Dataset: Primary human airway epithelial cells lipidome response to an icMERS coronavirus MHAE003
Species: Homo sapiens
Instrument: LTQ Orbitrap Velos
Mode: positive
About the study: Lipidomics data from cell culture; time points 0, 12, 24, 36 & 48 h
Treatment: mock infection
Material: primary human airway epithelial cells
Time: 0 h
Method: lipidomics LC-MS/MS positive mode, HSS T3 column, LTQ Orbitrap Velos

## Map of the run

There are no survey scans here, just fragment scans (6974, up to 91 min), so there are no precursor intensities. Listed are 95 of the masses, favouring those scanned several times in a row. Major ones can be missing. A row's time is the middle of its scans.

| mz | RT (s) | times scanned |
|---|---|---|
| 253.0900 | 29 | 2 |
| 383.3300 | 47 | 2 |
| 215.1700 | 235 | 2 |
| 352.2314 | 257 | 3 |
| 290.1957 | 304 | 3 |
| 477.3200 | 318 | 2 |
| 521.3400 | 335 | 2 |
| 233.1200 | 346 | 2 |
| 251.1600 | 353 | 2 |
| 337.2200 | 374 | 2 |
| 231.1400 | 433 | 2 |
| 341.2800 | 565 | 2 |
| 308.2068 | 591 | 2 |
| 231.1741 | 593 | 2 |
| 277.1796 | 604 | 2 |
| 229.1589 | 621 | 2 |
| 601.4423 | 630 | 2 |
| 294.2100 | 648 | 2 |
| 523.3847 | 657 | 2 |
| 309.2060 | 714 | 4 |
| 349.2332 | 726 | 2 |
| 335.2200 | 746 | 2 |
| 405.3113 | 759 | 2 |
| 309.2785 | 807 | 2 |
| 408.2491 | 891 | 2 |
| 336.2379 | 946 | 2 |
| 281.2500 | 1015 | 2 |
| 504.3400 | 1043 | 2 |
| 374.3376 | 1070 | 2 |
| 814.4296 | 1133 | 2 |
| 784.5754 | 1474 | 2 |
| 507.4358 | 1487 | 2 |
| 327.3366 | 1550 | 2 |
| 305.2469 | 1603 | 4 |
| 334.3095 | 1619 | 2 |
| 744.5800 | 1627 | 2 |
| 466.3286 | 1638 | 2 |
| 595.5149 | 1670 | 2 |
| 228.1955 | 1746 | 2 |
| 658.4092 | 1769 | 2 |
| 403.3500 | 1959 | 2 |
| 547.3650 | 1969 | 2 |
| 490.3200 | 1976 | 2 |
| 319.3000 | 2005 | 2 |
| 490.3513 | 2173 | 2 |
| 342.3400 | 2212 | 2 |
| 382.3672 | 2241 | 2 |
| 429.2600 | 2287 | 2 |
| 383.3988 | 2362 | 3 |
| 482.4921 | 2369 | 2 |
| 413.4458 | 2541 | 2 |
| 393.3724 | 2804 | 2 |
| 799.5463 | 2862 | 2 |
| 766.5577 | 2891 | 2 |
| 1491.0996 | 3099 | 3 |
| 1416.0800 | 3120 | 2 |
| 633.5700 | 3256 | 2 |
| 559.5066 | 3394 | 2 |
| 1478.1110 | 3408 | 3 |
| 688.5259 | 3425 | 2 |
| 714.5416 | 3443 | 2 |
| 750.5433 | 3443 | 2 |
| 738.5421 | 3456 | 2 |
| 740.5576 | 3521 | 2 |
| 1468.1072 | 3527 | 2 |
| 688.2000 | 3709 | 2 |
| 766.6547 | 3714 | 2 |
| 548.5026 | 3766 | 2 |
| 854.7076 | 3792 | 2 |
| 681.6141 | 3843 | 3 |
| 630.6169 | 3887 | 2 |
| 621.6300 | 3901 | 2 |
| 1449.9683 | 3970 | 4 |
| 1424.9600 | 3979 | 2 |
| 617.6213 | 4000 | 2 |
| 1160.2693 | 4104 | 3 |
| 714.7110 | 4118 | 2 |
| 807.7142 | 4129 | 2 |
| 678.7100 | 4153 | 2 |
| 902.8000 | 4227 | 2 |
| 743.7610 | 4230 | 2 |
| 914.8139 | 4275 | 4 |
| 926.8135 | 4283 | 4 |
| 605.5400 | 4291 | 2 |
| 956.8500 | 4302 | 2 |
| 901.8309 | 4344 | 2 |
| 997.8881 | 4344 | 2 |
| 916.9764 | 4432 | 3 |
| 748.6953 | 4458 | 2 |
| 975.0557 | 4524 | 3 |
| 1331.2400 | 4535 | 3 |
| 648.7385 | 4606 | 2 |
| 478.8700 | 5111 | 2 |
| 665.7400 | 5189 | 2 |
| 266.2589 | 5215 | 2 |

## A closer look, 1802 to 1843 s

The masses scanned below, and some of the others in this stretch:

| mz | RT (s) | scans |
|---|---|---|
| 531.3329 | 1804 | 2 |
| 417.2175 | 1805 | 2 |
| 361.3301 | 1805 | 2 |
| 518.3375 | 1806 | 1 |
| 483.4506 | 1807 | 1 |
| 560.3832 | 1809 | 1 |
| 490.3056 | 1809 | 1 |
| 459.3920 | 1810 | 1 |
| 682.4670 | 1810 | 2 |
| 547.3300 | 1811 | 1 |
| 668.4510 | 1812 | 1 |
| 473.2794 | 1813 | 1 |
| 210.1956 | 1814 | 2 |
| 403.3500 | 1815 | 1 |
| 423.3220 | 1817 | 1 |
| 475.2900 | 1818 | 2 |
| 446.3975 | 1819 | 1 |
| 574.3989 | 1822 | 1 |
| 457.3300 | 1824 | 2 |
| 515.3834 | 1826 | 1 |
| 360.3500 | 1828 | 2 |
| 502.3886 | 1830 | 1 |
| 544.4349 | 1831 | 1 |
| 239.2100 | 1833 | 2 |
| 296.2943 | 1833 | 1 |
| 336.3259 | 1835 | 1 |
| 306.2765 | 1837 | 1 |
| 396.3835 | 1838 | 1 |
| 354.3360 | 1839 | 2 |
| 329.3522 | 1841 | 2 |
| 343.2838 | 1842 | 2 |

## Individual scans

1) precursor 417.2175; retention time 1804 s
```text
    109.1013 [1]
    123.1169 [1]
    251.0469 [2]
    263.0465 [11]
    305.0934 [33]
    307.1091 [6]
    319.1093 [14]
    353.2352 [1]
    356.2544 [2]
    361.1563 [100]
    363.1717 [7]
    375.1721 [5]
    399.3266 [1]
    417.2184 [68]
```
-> Mass differences fit C4H8 to 361.1563. Candidate ion formulas, none certain: C24H34O4P+, score 0.23; C26H29N2O3+, score 0.10.

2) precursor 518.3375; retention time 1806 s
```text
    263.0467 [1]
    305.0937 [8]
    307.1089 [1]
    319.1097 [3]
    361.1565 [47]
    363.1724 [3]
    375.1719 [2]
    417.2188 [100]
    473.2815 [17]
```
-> Mass differences fit C2H7N to 473.2815. Candidate ion formulas, none certain: C30H49NO4P+, score 0.27.

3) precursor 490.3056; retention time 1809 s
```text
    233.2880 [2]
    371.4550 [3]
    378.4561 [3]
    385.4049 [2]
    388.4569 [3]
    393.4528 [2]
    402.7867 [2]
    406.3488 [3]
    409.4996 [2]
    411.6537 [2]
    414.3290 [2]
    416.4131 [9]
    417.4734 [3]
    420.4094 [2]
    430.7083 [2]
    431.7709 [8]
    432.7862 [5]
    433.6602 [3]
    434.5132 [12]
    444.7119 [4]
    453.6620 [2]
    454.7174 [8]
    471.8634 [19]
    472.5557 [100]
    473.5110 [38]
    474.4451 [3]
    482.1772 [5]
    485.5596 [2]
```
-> Best ion formula, uncertain: C28H45NO4P+. Another ion of the same compound would help confirm this. Some main peaks are unassigned, so the spectrum may be mixed.

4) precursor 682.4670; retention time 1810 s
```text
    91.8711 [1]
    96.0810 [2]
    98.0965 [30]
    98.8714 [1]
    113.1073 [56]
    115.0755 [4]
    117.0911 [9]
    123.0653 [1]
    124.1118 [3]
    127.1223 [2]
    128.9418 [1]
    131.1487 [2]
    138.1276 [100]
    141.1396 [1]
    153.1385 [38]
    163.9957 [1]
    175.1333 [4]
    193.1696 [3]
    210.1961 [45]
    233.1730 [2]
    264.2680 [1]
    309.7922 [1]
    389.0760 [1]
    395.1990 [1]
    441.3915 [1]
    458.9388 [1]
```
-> Small ions: 153.1385 C9H17N2+, 138.1276 C9H16N+, 113.1073 C6H13N2+, 98.0965 C6H12N+.

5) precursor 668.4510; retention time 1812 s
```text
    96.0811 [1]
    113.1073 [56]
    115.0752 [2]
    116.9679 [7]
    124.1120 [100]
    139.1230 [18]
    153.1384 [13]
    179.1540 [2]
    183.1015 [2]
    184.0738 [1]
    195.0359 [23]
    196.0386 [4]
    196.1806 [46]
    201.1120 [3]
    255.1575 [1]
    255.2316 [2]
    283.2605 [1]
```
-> Small ions: 153.1384 C9H17N2+, 139.1230 C8H15N2+, 124.1120 C8H14N+, 113.1073 C6H13N2+.

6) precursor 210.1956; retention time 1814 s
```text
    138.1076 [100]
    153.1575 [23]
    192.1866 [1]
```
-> Ion formula C12H24N3+; adduct and structure open. This scan alone may not settle the call. Some main peaks are unassigned, so the spectrum may be mixed.

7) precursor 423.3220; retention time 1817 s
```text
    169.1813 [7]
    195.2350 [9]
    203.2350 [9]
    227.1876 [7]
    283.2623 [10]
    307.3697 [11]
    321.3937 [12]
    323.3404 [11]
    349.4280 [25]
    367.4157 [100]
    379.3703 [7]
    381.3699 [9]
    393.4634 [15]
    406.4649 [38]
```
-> Best ion formula, uncertain: C27H44NaO2+. Another ion of the same compound would help confirm this.

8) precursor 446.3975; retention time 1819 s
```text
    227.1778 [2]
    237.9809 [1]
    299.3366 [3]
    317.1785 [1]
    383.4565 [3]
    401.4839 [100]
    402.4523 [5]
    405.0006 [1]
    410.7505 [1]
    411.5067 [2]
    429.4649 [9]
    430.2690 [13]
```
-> Best ion formula, uncertain: C29H52NO2+. This scan alone may not settle the call. Some main peaks are unassigned, so the spectrum may be mixed.

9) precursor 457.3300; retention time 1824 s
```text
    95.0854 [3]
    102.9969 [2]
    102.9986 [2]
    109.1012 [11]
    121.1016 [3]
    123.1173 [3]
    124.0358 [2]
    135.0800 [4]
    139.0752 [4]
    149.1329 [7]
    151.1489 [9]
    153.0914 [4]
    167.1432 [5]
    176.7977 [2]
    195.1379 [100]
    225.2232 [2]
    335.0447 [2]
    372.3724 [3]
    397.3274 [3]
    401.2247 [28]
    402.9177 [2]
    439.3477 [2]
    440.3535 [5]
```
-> Best ion formula, uncertain: C29H45O4+. This scan alone may not settle the call. Estimated probability 0.69.
Peak assignments: m/z 109.1012 C8H13+ | m/z 149.1329 C11H17+ | m/z 151.1489 C11H19+ | m/z 153.0914 C9H13O2+ | m/z 167.1432 C11H19O+ | m/z 195.1379 C12H19O2+

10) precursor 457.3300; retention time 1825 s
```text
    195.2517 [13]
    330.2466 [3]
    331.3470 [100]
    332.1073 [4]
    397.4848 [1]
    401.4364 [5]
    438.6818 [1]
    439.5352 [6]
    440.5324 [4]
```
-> Best ion formula, uncertain: C29H45O4+. This scan alone may not settle the call. Some main peaks are unassigned, so the spectrum may be mixed.

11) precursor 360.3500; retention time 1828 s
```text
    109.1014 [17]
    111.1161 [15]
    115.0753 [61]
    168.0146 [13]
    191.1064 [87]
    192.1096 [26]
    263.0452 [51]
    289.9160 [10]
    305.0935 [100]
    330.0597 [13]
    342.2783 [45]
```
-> Small ions: 111.1161 C8H15+, 109.1014 C8H13+.

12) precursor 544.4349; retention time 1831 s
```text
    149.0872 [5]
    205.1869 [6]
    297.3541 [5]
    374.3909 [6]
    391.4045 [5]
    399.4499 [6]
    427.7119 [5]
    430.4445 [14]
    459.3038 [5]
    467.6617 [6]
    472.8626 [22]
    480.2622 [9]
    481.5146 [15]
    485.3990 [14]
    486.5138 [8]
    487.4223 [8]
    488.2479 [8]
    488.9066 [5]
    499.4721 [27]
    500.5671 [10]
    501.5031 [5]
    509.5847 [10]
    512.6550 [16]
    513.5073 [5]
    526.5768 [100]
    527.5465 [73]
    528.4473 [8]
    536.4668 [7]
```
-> Best ion formula, uncertain: C34H58NO4+. This scan alone may not settle the call. Some main peaks are unassigned, so the spectrum may be mixed.

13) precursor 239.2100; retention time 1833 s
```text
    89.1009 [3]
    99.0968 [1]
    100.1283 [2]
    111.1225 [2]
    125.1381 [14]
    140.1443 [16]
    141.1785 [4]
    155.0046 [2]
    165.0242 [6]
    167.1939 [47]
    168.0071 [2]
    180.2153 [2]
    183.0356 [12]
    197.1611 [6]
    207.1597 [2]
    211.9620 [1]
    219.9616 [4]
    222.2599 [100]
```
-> Ion formula C14H27N2O+; adduct and structure open. This scan alone may not settle the call. Some main peaks are unassigned, so the spectrum may be mixed.

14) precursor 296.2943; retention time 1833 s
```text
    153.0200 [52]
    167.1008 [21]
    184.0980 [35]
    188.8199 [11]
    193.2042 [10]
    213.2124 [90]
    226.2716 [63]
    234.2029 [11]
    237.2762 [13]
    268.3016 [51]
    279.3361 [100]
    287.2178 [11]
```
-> Best ion formula, uncertain: C19H38NO+. This scan alone may not settle the call. Some main peaks are unassigned, so the spectrum may be mixed.

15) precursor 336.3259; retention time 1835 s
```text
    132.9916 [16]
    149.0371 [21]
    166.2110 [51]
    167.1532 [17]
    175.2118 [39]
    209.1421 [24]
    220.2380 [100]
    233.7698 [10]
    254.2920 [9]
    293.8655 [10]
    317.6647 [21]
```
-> Best ion formula, uncertain: C22H42NO+. This scan alone may not settle the call. Some main peaks are unassigned, so the spectrum may be mixed.

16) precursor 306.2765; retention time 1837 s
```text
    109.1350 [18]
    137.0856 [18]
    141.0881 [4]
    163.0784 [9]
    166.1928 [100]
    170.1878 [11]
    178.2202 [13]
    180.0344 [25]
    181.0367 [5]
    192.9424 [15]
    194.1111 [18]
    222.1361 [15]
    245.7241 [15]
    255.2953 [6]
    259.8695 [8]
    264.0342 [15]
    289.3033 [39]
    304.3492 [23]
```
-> Best ion formula, uncertain: C18H37NNaO+. Another ion of the same compound would help confirm this. Some main peaks are unassigned, so the spectrum may be mixed.

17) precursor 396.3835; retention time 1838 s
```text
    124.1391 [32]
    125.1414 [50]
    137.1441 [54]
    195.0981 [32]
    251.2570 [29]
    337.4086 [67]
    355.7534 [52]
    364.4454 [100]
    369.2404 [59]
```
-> Best ion formula, uncertain: C25H50NO2+. This scan alone may not settle the call. Some main peaks are unassigned, so the spectrum may be mixed.

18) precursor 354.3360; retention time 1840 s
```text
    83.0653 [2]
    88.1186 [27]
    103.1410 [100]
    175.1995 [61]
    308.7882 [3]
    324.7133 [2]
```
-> Best ion formula, uncertain: C22H44NO2+. Some main peaks are unassigned, so the spectrum may be mixed.

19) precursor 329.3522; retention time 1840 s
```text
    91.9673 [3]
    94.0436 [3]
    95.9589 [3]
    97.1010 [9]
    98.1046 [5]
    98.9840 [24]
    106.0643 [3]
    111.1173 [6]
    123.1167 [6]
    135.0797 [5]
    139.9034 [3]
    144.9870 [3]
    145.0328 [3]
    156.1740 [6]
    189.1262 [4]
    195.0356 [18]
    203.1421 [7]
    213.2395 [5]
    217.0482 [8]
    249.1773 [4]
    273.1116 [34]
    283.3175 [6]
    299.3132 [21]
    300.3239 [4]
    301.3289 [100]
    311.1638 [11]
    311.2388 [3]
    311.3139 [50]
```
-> Small ions: 156.1740 C10H22N+, 123.1167 C9H15+, 111.1173 C8H15+, 97.1010 C7H13+.

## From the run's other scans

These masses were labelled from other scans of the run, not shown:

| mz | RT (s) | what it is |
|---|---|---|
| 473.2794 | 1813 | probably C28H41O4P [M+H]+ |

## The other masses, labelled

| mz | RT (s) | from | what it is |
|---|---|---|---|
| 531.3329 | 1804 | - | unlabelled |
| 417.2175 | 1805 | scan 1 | unlabelled |
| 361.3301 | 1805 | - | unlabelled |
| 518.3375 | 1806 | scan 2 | unlabelled |
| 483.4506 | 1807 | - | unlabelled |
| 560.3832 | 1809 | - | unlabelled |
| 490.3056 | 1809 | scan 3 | tentatively C28H45NO4P+ (the spectrum may be mixed) |
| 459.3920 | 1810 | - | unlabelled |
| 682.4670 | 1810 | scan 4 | unlabelled |
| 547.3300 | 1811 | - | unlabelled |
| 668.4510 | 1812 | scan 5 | unlabelled |
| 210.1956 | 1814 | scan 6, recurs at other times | probably C12H24N3+ (the spectrum may be mixed) (perhaps background, or a peak's tail) |
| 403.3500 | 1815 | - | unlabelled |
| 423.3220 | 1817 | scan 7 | tentatively C27H44NaO2+ |
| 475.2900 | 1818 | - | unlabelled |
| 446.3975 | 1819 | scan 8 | tentatively C29H52NO2+ (the spectrum may be mixed) |
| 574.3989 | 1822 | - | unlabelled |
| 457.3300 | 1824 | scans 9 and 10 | tentatively C29H45O4+ |
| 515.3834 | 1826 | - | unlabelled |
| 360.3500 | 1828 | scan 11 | unlabelled |
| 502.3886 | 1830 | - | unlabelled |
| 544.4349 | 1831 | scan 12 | tentatively C34H58NO4+ (the spectrum may be mixed) |
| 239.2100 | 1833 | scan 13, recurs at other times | probably C14H27N2O+ (the spectrum may be mixed) (perhaps background, or a peak's tail) |
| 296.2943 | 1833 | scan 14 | tentatively C19H38NO+ (the spectrum may be mixed) |
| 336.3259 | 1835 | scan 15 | tentatively C22H42NO+ (the spectrum may be mixed) |
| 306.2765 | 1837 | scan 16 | tentatively C18H37NNaO+ (the spectrum may be mixed) |
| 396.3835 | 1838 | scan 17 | tentatively C25H50NO2+ (the spectrum may be mixed) |
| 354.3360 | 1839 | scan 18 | tentatively C22H44NO2+ (the spectrum may be mixed) |
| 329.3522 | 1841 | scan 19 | unlabelled |
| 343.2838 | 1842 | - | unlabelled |